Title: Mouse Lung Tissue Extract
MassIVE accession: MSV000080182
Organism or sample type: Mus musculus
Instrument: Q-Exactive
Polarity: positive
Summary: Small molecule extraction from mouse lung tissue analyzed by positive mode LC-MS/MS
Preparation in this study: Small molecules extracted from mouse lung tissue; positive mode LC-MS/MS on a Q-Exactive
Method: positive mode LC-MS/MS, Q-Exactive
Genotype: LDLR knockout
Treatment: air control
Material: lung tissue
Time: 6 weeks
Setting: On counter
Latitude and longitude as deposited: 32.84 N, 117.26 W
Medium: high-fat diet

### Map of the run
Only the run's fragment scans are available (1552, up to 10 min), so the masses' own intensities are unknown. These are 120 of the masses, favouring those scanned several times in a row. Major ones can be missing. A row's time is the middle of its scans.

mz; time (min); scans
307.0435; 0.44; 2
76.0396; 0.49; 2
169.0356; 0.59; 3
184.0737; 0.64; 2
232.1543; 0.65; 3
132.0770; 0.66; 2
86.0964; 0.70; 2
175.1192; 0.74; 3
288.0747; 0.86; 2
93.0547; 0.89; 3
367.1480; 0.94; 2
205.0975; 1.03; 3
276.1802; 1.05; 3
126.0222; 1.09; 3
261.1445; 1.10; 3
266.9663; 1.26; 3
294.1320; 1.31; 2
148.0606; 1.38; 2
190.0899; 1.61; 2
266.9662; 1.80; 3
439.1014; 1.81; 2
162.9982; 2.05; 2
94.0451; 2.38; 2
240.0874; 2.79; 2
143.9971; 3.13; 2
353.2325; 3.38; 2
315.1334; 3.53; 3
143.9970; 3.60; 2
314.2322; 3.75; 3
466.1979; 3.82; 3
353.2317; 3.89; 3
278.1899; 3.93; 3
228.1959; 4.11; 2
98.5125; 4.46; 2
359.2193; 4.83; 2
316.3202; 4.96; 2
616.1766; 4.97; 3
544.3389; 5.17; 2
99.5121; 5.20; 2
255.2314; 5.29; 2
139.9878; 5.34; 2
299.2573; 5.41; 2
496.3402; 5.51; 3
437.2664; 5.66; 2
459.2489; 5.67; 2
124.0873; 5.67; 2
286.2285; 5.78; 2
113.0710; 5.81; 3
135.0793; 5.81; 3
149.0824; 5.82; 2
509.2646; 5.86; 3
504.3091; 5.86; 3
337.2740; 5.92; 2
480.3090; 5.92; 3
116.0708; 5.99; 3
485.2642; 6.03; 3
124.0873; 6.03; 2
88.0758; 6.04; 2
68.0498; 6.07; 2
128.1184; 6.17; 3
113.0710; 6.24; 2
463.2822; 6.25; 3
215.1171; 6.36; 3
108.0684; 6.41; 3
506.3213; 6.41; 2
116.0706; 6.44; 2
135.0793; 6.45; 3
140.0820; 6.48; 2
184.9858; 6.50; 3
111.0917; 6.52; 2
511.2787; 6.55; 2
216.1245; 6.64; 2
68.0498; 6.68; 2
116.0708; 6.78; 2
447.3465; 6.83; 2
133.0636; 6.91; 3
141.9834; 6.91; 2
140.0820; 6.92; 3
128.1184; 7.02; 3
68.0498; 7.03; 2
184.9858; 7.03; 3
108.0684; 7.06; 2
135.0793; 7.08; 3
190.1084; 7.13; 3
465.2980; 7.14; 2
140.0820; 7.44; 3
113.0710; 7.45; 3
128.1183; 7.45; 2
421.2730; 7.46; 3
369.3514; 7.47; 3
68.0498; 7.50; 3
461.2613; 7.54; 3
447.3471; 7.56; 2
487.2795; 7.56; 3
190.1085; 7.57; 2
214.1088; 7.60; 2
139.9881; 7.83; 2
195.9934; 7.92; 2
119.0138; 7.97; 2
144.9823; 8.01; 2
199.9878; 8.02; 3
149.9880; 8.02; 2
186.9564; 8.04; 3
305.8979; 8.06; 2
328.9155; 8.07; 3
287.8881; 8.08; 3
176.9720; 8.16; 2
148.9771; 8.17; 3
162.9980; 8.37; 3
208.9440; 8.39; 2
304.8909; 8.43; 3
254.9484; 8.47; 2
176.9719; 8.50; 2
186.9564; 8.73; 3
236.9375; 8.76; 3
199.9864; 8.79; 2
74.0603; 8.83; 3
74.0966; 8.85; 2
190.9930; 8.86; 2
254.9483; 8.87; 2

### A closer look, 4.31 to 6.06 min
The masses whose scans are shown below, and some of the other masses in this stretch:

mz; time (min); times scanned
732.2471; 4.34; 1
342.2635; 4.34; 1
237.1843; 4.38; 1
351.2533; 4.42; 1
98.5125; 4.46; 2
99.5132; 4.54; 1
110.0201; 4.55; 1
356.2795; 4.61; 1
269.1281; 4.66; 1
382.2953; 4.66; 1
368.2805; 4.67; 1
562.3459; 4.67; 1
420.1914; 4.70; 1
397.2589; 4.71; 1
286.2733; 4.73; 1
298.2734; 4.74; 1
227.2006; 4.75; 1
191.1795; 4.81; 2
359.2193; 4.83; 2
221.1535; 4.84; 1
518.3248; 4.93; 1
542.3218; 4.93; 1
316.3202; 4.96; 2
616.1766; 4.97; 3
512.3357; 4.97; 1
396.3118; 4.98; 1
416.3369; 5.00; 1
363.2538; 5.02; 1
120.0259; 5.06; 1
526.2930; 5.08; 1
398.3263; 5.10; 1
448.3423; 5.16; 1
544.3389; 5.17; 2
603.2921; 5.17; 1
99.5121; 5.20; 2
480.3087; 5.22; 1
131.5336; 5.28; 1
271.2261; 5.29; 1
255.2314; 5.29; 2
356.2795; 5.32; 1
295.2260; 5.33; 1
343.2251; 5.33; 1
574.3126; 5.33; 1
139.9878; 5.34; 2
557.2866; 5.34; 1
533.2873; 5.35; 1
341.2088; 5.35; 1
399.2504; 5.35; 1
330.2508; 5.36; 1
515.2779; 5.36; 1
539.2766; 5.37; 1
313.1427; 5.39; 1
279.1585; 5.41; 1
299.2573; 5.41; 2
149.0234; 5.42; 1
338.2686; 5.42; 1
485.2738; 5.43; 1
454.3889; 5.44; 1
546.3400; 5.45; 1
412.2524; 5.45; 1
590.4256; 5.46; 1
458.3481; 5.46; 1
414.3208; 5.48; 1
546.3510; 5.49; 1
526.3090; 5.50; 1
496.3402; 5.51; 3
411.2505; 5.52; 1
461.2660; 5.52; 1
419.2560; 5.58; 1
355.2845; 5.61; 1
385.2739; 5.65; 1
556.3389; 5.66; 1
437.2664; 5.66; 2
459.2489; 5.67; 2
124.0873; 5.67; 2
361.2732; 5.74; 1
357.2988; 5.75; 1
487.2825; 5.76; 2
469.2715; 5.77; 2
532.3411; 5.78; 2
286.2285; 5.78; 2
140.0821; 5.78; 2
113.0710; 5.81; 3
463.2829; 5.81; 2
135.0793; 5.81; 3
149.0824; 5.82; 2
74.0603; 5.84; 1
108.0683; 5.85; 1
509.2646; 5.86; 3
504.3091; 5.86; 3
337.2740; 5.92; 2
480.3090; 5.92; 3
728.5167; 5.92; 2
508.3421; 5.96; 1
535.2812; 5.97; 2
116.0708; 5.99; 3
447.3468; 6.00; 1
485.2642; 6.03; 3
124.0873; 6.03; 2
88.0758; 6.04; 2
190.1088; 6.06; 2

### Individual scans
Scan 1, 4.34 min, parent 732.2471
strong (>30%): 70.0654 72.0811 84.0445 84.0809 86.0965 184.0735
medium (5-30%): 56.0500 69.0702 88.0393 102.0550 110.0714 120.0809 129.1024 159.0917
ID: By mass alone: 159.0917 C10H11N2+, 120.0809 C8H10N+, 102.0550 C4H8NO2+, 88.0393 C3H6NO2+, 86.0965 C5H12N+, 84.0809 C5H10N+, 84.0445 C4H6NO+, 72.0811 C4H10N+, 70.0654 C4H8N+, 69.0702 C5H9+, 56.0500 C3H6N+. Often a marker: 120.0809 (phenylalanine immonium), 84.0809 (lysine or pipecolate immonium), 84.0445 (glutamate or glutamine fragment); isomers are possible.

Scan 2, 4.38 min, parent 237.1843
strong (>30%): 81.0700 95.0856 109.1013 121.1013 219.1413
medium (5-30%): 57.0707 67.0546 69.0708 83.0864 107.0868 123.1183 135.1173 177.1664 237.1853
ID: Likely formula C15H24O2 ([M+H]+, ion C15H25O2+).
Peak formulas, by exact mass: 237.1853: C15H25O2+ precursor; 135.1173: C10H15+; 121.1013: C9H13+; 109.1013: C8H13+; 95.0856: C7H11+; 83.0864: C6H11+; 81.0700: C6H9+; 69.0708: C5H9+; 67.0546: C5H7+; 57.0707: C4H9+

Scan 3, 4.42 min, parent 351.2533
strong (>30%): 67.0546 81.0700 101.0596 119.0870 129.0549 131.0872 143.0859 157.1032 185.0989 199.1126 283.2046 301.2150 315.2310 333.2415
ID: Composition C21H35O4+; not identified further.
Peak formulas, by exact mass: 333.2415: C21H33O3+ (loss of H2O); 315.2310: C21H31O2+ (loss of 2 H2O); 301.2150: C20H29O2+; 283.2046: C20H27O+; 143.0859: C11H11+; 129.0549: C6H9O3+; 101.0596: C5H9O2+; 81.0700: C6H9+; 67.0546: C5H7+

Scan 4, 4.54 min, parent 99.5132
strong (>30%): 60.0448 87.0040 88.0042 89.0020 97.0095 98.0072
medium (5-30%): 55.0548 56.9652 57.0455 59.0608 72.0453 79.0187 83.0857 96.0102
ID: Not annotated.

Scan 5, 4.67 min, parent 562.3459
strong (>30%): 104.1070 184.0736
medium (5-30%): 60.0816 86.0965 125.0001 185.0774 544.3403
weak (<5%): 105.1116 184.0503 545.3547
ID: Probably PC 20:2, C28H52NO8P, as [M+H]+.
Peak formulas, by exact mass: 544.3403: C28H51NO7P+ (loss of H2O); 184.0736: C5H15NO4P+; 125.0001: C2H6O4P+; 104.1070: C5H14NO+; 86.0965: C5H12N+; 60.0816: C3H10N+

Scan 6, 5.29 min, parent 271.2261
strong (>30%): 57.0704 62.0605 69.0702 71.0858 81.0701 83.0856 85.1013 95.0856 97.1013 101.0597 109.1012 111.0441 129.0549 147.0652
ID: Ion formula probably C16H31O3+.
Peak formulas, by exact mass: 129.0549: C6H9O3+; 111.0441: C6H7O2+; 109.1012: C8H13+; 101.0597: C5H9O2+; 97.1013: C7H13+; 95.0856: C7H11+; 85.1013: C6H13+; 83.0856: C6H11+; 81.0701: C6H9+; 71.0858: C5H11+; 69.0702: C5H9+; 57.0704: C4H9+

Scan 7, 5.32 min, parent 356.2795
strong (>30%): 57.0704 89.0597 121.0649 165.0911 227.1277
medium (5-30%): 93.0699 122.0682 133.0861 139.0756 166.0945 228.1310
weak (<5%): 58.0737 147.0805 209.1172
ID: [M+NH4]+ of C20H34O4, probably CC(C)(C)CC(C)(C)c1ccc(OCCOCCOCCO)cc1. Class: Benzene and substituted derivatives.
Possible structures for C20H34O4 [M+NH4]+ (probability): CC(C)(C)CC(C)(C)c1ccc(OCCOCCOCCO)cc1 0.72; something else 0.28
Peak formulas, by exact mass: 227.1277: C12H19O4+ (*c1ccc(OCCOCCOCCO)cc1); 165.0911: C10H13O2+; 139.0756: C8H11O2+; 121.0649: C8H9O+; 93.0699: C7H9+; 57.0704: C4H9+ (*C(C)(C)C)

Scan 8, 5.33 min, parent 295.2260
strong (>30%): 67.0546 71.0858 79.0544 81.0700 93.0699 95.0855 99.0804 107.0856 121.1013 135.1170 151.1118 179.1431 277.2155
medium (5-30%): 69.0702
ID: A weak lead: FA 18:3;O, C18H30O3, [M+H]+.
Peak formulas, by exact mass: 277.2155: C18H29O2+ (loss of H2O); 179.1431: C12H19O+; 151.1118: C10H15O+; 135.1170: C10H15+; 121.1013: C9H13+; 107.0856: C8H11+; 99.0804: C6H11O+; 95.0855: C7H11+; 93.0699: C7H9+; 81.0700: C6H9+; 79.0544: C6H7+; 71.0858: C5H11+; 69.0702: C5H9+; 67.0546: C5H7+

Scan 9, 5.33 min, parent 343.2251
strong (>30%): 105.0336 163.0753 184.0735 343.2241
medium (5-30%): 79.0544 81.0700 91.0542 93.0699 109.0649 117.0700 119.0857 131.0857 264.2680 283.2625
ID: By mass alone: 131.0857 C10H11+, 119.0857 C9H11+, 117.0700 C9H9+, 93.0699 C7H9+, 91.0542 C7H7+, 81.0700 C6H9+, 79.0544 C6H7+. Often a marker: 91.0542 (benzyl or tropylium); isomers are possible.

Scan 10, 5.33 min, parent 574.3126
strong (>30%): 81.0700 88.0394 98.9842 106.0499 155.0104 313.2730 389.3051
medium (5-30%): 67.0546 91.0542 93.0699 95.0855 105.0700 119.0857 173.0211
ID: A weak lead: LPS 22:4, C28H48NO9P, [M+H]+.
Peak formulas, by exact mass: 389.3051: C25H41O3+; 313.2730: C19H37O3+; 173.0211: C3H10O6P+; 155.0104: C3H8O5P+; 119.0857: C9H11+; 106.0499: C3H8NO3+; 105.0700: C8H9+; 98.9842: H4O4P+; 95.0855: C7H11+; 93.0699: C7H9+; 91.0542: C7H7+; 88.0394: C3H6NO2+; 81.0700: C6H9+; 67.0546: C5H7+

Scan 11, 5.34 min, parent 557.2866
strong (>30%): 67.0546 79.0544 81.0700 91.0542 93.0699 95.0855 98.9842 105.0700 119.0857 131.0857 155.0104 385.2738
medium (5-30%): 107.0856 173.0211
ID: A weak lead: LPG 22:6, C28H45O9P, [M+H]+.
Peak formulas, by exact mass: 173.0211: C3H10O6P+; 155.0104: C3H8O5P+; 131.0857: C10H11+; 119.0857: C9H11+; 107.0856: C8H11+; 105.0700: C8H9+; 98.9842: H4O4P+; 95.0855: C7H11+; 93.0699: C7H9+; 91.0542: C7H7+; 81.0700: C6H9+; 79.0544: C6H7+; 67.0546: C5H7+

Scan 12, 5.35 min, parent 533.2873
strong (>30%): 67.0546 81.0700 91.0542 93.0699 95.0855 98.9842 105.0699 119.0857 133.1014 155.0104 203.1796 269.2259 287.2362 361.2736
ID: A weak lead: LPG 20:4, C26H45O9P, [M+H]+.
Peak formulas, by exact mass: 361.2736: C23H37O3+; 287.2362: C20H31O+; 269.2259: C20H29+; 203.1796: C15H23+; 155.0104: C3H8O5P+; 133.1014: C10H13+; 119.0857: C9H11+; 105.0699: C8H9+; 98.9842: H4O4P+; 95.0855: C7H11+; 93.0699: C7H9+; 91.0542: C7H7+; 81.0700: C6H9+; 67.0546: C5H7+

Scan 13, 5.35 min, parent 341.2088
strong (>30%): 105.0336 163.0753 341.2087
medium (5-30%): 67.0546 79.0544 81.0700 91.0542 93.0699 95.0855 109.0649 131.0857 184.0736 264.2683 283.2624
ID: Likely formula C20H30O3 ([M+Na]+, ion C20H30NaO3+).
Peak formulas, by exact mass: 341.2087: C20H30NaO3+ precursor; 163.0753: C10H11O2+; 131.0857: C10H11+; 109.0649: C7H9O+; 105.0336: C7H5O+; 95.0855: C7H11+; 93.0699: C7H9+; 91.0542: C7H7+; 81.0700: C6H9+; 79.0544: C6H7+; 67.0546: C5H7+

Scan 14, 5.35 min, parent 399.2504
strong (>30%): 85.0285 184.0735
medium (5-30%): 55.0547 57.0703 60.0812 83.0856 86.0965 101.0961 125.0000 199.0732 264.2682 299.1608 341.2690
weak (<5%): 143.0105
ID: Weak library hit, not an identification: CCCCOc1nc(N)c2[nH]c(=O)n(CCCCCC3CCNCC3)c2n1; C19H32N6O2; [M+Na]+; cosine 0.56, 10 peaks. By mass alone: 86.0965 C5H12N+, 85.0285 C4H5O2+, 83.0856 C6H11+, 60.0812 C3H10N+, 57.0703 C4H9+, 55.0547 C4H7+. Often a marker: 85.0285 (the acylcarnitine marker); isomers are possible.

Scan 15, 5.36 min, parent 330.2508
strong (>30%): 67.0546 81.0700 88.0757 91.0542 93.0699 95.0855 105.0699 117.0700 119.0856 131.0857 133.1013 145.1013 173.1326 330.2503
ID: Ion formula probably C22H33O2+. The selected precursor is its M+1 isotope peak.

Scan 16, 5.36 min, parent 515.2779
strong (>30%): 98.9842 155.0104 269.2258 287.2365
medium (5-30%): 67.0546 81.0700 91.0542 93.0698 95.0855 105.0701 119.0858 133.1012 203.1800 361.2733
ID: Comes out with scan 12, and the two masses fit one molecule, C26H45O9P, as [M+H]+ there and [M+H-H2O]+ here. So this ion is probably C26H44O8P+.
Peak formulas, by exact mass: 361.2733: C23H37O3+; 287.2365: C20H31O+; 269.2258: C20H29+; 203.1800: C15H23+; 155.0104: C3H8O5P+; 133.1012: C10H13+; 119.0858: C9H11+; 105.0701: C8H9+; 98.9842: H4O4P+; 95.0855: C7H11+; 93.0698: C7H9+; 91.0542: C7H7+; 81.0700: C6H9+; 67.0546: C5H7+

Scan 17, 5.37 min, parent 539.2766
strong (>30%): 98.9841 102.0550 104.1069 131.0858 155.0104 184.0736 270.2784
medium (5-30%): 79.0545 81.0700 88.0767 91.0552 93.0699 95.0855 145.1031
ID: By mass alone: 131.0858 C10H11+, 104.1069 C5H14NO+, 102.0550 C4H8NO2+, 95.0855 C7H11+, 93.0699 C7H9+, 91.0552 C7H7+, 88.0767 C4H10NO+, 81.0700 C6H9+, 79.0545 C6H7+. Often a marker: 104.1069 (choline), 91.0552 (benzyl or tropylium); isomers are possible.

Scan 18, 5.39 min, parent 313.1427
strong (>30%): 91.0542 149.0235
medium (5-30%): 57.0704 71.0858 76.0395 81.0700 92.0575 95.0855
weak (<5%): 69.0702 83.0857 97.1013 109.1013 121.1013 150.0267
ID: Likely Benzyl butyl phthalate, CCCCOC(=O)c1ccccc1C(=O)OCc1ccccc1 or a close isomer (C19H20O4, [M+H]+). Class: Benzene and substituted derivatives.
Peak formulas, by exact mass: 149.0235: C8H5O3+; 95.0855: C7H11+; 91.0542: C7H7+; 83.0857: C6H11+; 81.0700: C6H9+; 71.0858: C5H11+; 69.0702: C5H9+; 57.0704: C4H9+

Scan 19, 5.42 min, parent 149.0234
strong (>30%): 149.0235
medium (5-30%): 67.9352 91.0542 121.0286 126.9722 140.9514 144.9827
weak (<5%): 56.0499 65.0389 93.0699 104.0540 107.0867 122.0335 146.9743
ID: Composition C8H5O3+; not identified further. May be an in-source fragment.

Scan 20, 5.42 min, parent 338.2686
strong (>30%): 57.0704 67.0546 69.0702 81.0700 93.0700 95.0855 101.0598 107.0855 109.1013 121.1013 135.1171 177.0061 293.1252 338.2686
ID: Formula candidates: C20H36NO3+, score 0.45. By mass alone: 135.1171 C10H15+, 121.1013 C9H13+, 109.1013 C8H13+, 107.0855 C8H11+, 95.0855 C7H11+, 93.0700 C7H9+, 81.0700 C6H9+, 69.0702 C5H9+, 67.0546 C5H7+, 57.0704 C4H9+.

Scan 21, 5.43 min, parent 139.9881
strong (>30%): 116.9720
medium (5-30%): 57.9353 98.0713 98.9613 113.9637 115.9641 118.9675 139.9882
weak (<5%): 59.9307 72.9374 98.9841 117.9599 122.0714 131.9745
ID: Likely inorganic or metal-containing ion.

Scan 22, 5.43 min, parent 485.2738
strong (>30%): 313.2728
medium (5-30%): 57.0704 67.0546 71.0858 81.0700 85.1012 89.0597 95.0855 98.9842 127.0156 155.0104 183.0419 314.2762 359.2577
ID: Formula candidates: C23H42NaO9+, score 0.11. By mass alone: 95.0855 C7H11+, 89.0597 C4H9O2+, 85.1012 C6H13+, 81.0700 C6H9+, 71.0858 C5H11+, 67.0546 C5H7+, 57.0704 C4H9+. Often a marker: 89.0597 (polyethylene glycol unit); isomers are possible.

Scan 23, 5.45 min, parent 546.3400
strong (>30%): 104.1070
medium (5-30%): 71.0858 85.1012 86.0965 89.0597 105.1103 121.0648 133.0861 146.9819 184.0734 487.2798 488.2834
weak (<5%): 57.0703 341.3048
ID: By mass alone: 104.1070 C5H14NO+, 89.0597 C4H9O2+, 86.0965 C5H12N+, 85.1012 C6H13+, 71.0858 C5H11+. Often a marker: 104.1070 (choline), 89.0597 (polyethylene glycol unit); isomers are possible.

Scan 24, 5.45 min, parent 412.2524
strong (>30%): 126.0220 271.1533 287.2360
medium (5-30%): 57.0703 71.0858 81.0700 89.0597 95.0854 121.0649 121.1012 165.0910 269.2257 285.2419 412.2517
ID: A weak lead: FA 20:4 amide of taurine, C22H37NO4S, [M+H]+.
Peak formulas, by exact mass: 412.2517: C22H38NO4S+ precursor; 287.2360: C20H31O+; 285.2419: C17H33O3+; 269.2257: C20H29+; 165.0910: C10H13O2+; 126.0220: C2H8NO3S+; 121.1012: C9H13+; 121.0649: C8H9O+; 95.0854: C7H11+; 81.0700: C6H9+; 71.0858: C5H11+; 57.0703: C4H9+

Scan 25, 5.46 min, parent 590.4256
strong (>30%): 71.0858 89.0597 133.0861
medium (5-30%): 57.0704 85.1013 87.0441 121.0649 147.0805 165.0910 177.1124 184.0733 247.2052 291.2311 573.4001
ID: [M+NH4]+ of C31H56O9; a weak lead is CCCCCCCCCc1ccc(OCCOCCOCCOCCOCCOCCOCCOCCO)cc1 or something close to it. Class: Phenol ethers.
Possible structures for C31H56O9 [M+NH4]+ (probability): CCCCCCCCCc1ccc(OCCOCCOCCOCCOCCOCCOCCOCCO)cc1 0.42; CCCCCCC(C)(C)c1ccc(OCCOCCOCCOCCOCCOCCOCCOCCO)cc1 0.07; CCC(C)CCC(CC)c1ccc(OCCOCCOCCOCCOCCOCCOCCOCCO)cc1 0.03; something else 0.48
Peak formulas, by exact mass: 573.4001: C31H57O9+ (loss of NH3); 291.2311: C19H31O2+; 247.2052: C17H27O+; 165.0910: C10H13O2+; 147.0805: C10H11O+; 121.0649: C8H9O+; 87.0441: C4H7O2+; 85.1013: C6H13+; 71.0858: C5H11+; 57.0704: C4H9+

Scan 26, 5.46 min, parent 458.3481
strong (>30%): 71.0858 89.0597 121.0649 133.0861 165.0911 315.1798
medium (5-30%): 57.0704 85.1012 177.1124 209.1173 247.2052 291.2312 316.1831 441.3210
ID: Likely formula C25H44O6 ([M+NH4]+, ion C25H48NO6+). Class: Benzene and substituted derivatives.
Possible structures for C25H44O6 [M+NH4]+ (probability): CCCCCCC(C)(C)c1ccc(OCCOCCOCCOCCOCCO)cc1 0.28; CCCCCCCCCc1ccc(OCCOCCOCCOCCOCCO)cc1 0.14; something else 0.58
Peak formulas, by exact mass: 441.3210: C25H45O6+ (loss of NH3); 315.1798: C16H27O6+; 247.2052: C17H27O+; 209.1173: C12H17O3+; 165.0911: C10H13O2+; 121.0649: C8H9O+; 85.1012: C6H13+; 71.0858: C5H11+; 57.0704: C4H9+

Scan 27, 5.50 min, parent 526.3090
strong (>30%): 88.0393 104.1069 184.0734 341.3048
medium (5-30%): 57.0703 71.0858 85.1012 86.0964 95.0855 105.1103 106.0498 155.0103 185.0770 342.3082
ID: By mass alone: 106.0498 C3H8NO3+, 104.1069 C5H14NO+, 95.0855 C7H11+, 88.0393 C3H6NO2+, 86.0964 C5H12N+, 85.1012 C6H13+, 71.0858 C5H11+, 57.0703 C4H9+. Often a marker: 104.1069 (choline); isomers are possible.

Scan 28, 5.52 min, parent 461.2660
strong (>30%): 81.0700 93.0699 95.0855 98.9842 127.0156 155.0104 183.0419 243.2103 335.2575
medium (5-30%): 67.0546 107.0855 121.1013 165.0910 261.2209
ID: [M+H]+ of C23H41O7P; a weak lead is CCC=CCC=CCC=CCCCCCCCC(=O)OCC(O)COP(=O)(O)OCC or something close to it. Class: Glycerophospholipids.
Possible structures for C23H41O7P [M+H]+ (probability): CCC=CCC=CCC=CCCCCCCCC(=O)OCC(O)COP(=O)(O)OCC 0.43; CCC=CCC=CCC=CCCCCCCCC(=O)OC(CO)COP(=O)(O)OCC (in silico) 0.04; something else 0.53
Peak formulas, by exact mass: 335.2575: C21H35O3+; 261.2209: C18H29O+; 243.2103: C18H27+; 183.0419: C5H12O5P+; 165.0910: C10H13O2+; 155.0104: C3H8O5P+; 127.0156: C2H8O4P+; 121.1013: C9H13+; 107.0855: C8H11+; 98.9842: H4O4P+; 95.0855: C7H11+; 93.0699: C7H9+; 81.0700: C6H9+; 67.0546: C5H7+

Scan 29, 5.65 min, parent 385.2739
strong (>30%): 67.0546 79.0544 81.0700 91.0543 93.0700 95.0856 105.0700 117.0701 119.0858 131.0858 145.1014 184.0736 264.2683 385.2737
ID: By mass alone: 145.1014 C11H13+, 131.0858 C10H11+, 119.0858 C9H11+, 117.0701 C9H9+, 105.0700 C8H9+, 95.0856 C7H11+, 93.0700 C7H9+, 91.0543 C7H7+, 81.0700 C6H9+, 79.0544 C6H7+, 67.0546 C5H7+. Often a marker: 91.0543 (benzyl or tropylium); isomers are possible.

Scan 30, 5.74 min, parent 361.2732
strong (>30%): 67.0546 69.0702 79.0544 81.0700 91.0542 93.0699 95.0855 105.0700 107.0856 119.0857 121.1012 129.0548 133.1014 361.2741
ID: Composition C23H37O3+; not identified further.
Peak formulas, by exact mass: 361.2741: C23H37O3+ precursor; 133.1014: C10H13+; 129.0548: C6H9O3+; 121.1012: C9H13+; 119.0857: C9H11+; 107.0856: C8H11+; 105.0700: C8H9+; 95.0855: C7H11+; 93.0699: C7H9+; 91.0542: C7H7+; 81.0700: C6H9+; 79.0544: C6H7+; 69.0702: C5H9+; 67.0546: C5H7+

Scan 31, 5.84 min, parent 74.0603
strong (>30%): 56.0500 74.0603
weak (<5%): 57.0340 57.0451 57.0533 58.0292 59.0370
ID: Likely formula C3H7NO ([M+H]+, ion C3H8NO+).
Possible structures for C3H7NO [M+H]+ (probability): Aminoacetone, CC(=O)CN 0.42; Acetone oxime, CC(C)=NO 0.06; N-Methylacetamide, CNC(C)=O 0.03; 3-Aminopropanal, NCCC=O 0.03; something else 0.46
Peak formulas, by exact mass: 74.0603: C3H8NO+ precursor; 58.0292: C2H4NO+ (loss of CH4); 57.0340: C3H5O+ (loss of NH3); 56.0500: C3H6N+ (loss of H2O)

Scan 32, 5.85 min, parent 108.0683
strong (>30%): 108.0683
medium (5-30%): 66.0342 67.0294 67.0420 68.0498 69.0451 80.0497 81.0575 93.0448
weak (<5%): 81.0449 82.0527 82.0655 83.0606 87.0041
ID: Losses from the precursor: HCN to 81.0575. By mass alone: 93.0448 C5H5N2+, 81.0449 C4H5N2+, 80.0497 C5H6N+, 69.0451 C3H5N2+, 68.0498 C4H6N+, 67.0294 C3H3N2+, 66.0342 C4H4N+.

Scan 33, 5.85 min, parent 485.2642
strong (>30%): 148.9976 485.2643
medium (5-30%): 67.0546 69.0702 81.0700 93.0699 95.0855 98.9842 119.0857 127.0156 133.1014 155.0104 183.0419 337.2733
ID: Ion formula probably C23H43NaO7P+. Another ion of the same compound would help confirm this.
Peak formulas, by exact mass: 485.2643: C23H43NaO7P+ precursor; 148.9976: C2H7NaO4P+; 133.1014: C10H13+; 119.0857: C9H11+; 95.0855: C7H11+; 93.0699: C7H9+; 81.0700: C6H9+; 69.0702: C5H9+; 67.0546: C5H7+

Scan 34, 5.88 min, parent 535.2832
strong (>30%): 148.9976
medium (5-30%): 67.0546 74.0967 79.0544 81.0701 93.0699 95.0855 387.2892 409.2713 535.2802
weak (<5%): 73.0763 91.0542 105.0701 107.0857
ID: Formula candidates: C28H43N2O6S+, score 0.21. By mass alone: 95.0855 C7H11+, 93.0699 C7H9+, 81.0701 C6H9+, 79.0544 C6H7+, 74.0967 C4H12N+, 67.0546 C5H7+.

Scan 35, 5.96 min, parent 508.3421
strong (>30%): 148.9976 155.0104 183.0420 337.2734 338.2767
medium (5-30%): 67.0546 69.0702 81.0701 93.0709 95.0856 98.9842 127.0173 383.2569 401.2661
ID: Ion formula probably C25H51NO7P+.
Peak formulas, by exact mass: 401.2661: C18H42O7P+; 383.2569: C18H40O6P+; 337.2734: C21H37O3+; 183.0420: C5H12O5P+; 155.0104: C3H8O5P+; 98.9842: H4O4P+; 95.0856: C7H11+; 93.0709: C7H9+; 81.0701: C6H9+; 69.0702: C5H9+; 67.0546: C5H7+

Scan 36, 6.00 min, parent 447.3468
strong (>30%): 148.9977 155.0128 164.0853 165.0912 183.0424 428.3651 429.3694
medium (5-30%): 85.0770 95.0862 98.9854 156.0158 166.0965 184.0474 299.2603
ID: Ion formula probably C28H47O4+. This scan alone may not settle the call. Some main peaks are unassigned, so the spectrum may be mixed.

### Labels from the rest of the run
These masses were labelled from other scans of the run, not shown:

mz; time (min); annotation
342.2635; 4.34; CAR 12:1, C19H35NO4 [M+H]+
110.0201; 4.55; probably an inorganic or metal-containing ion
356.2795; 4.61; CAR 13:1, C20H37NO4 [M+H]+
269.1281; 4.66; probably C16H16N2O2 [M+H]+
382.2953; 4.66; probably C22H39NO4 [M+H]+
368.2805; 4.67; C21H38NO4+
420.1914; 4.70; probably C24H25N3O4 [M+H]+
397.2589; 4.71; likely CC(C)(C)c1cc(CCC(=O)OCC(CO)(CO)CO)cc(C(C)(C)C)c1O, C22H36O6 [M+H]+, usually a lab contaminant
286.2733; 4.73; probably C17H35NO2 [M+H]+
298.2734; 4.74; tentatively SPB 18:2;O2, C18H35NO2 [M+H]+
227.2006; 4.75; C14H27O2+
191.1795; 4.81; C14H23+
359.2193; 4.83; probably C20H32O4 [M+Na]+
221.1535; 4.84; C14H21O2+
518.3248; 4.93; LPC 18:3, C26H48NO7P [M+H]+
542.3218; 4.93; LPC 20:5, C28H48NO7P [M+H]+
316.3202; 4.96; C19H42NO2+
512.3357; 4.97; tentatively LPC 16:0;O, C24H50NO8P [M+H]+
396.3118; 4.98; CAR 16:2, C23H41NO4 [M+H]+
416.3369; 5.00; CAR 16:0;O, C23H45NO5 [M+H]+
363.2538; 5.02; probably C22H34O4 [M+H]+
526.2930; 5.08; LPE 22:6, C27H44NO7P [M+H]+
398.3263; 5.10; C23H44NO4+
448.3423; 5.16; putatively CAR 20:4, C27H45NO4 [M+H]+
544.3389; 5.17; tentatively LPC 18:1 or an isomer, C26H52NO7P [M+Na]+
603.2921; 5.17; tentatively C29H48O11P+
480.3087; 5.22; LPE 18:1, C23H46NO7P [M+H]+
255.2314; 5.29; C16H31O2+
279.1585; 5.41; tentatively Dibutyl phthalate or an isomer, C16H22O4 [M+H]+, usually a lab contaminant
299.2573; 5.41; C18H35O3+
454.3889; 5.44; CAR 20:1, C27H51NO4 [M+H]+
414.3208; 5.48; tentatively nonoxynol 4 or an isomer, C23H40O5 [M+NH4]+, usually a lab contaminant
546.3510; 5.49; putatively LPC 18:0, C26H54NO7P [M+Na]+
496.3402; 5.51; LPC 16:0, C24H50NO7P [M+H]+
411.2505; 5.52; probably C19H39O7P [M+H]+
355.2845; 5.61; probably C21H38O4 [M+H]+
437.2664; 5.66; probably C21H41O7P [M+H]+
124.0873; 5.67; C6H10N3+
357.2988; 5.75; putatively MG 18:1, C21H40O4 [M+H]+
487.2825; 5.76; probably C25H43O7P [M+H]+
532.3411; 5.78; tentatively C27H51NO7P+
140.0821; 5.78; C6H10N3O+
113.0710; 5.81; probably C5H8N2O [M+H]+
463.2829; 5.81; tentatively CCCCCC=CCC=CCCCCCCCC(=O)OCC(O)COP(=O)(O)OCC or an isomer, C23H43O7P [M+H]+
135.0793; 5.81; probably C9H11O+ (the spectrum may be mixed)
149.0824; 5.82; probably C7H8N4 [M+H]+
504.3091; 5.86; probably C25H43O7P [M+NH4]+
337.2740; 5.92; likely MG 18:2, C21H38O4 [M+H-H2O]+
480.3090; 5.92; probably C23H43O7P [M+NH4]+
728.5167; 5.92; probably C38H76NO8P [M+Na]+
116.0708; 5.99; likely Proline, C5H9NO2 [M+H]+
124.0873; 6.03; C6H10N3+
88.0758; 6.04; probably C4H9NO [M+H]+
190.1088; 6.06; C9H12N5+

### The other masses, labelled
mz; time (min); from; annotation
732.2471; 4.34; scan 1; unlabelled
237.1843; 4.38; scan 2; probably C15H24O2 [M+H]+
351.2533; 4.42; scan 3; C21H35O4+
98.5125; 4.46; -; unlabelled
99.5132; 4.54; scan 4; unlabelled
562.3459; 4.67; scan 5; likely PC 20:2, C28H52NO8P [M+H]+
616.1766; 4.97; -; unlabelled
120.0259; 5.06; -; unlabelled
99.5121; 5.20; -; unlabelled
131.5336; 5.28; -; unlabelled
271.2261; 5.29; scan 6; tentatively C16H31O3+
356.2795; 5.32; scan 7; likely CC(C)(C)CC(C)(C)c1ccc(OCCOCCOCCO)cc1, C20H34O4 [M+NH4]+, usually a lab contaminant
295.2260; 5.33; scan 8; tentatively FA 18:3;O, C18H30O3 [M+H]+
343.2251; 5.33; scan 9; unlabelled
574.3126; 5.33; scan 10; tentatively LPS 22:4, C28H48NO9P [M+H]+
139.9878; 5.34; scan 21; probably an inorganic or metal-containing ion
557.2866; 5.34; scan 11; tentatively LPG 22:6, C28H45O9P [M+H]+
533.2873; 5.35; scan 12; tentatively LPG 20:4, C26H45O9P [M+H]+
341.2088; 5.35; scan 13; probably C20H30O3 [M+Na]+
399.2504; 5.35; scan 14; unlabelled
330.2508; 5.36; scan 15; perhaps an isotope peak of C22H33O2+
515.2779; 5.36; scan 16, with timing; probably [M+H-H2O]+ of the molecule that gives 533.2873 (tentatively LPG 20:4)
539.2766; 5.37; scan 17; unlabelled
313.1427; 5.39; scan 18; likely Benzyl butyl phthalate or an isomer, C19H20O4 [M+H]+, usually a lab contaminant
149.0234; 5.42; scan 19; probably C8H5O3+
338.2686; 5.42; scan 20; unlabelled
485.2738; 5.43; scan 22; unlabelled
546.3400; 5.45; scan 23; unlabelled
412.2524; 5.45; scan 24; tentatively FA 20:4 amide of taurine, C22H37NO4S [M+H]+
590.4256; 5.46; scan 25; tentatively CCCCCCCCCc1ccc(OCCOCCOCCOCCOCCOCCOCCOCCO)cc1 or an isomer, C31H56O9 [M+NH4]+, usually a lab contaminant
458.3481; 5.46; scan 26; probably C25H44O6 [M+NH4]+
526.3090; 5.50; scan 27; unlabelled
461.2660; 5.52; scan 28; tentatively CCC=CCC=CCC=CCCCCCCCC(=O)OCC(O)COP(=O)(O)OCC or an isomer, C23H41O7P [M+H]+
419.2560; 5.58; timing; probably [M+H-H2O]+ of the molecule that gives 437.2664 (C21H41O7P)
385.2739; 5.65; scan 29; unlabelled
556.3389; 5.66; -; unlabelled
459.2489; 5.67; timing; probably [M+Na]+ of the molecule that gives 437.2664 (C21H41O7P)
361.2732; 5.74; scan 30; C23H37O3+
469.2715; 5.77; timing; probably [M+H-H2O]+ of the molecule that gives 487.2825 (C25H43O7P)
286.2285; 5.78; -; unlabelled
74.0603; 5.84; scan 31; probably C3H7NO [M+H]+
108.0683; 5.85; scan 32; unlabelled
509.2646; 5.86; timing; probably [M+Na]+ of the molecule that gives 504.3091 (C25H43O7P)
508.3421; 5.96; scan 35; tentatively C25H51NO7P+
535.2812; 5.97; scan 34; unlabelled
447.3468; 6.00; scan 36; tentatively C28H47O4+ (the spectrum may be mixed)
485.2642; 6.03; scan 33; tentatively C23H43NaO7P+

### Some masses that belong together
- At 5.35 min, 2 masses probably come from one molecule, tentatively LPG 20:4 (C26H45O9P): 533.2873 [M+H]+ and 515.2779 [M+H-H2O]+.
- At 5.66 min, 3 masses probably come from one molecule, C21H41O7P: 437.2664 [M+H]+, 459.2489 [M+Na]+ and 419.2560 [M+H-H2O]+.
- At 5.76 min, 2 masses probably come from one molecule, C25H43O7P: 487.2825 [M+H]+ and 469.2715 [M+H-H2O]+.
- At 5.86 min, 2 masses probably come from one molecule, C25H43O7P: 504.3091 [M+NH4]+ and 509.2646 [M+Na]+.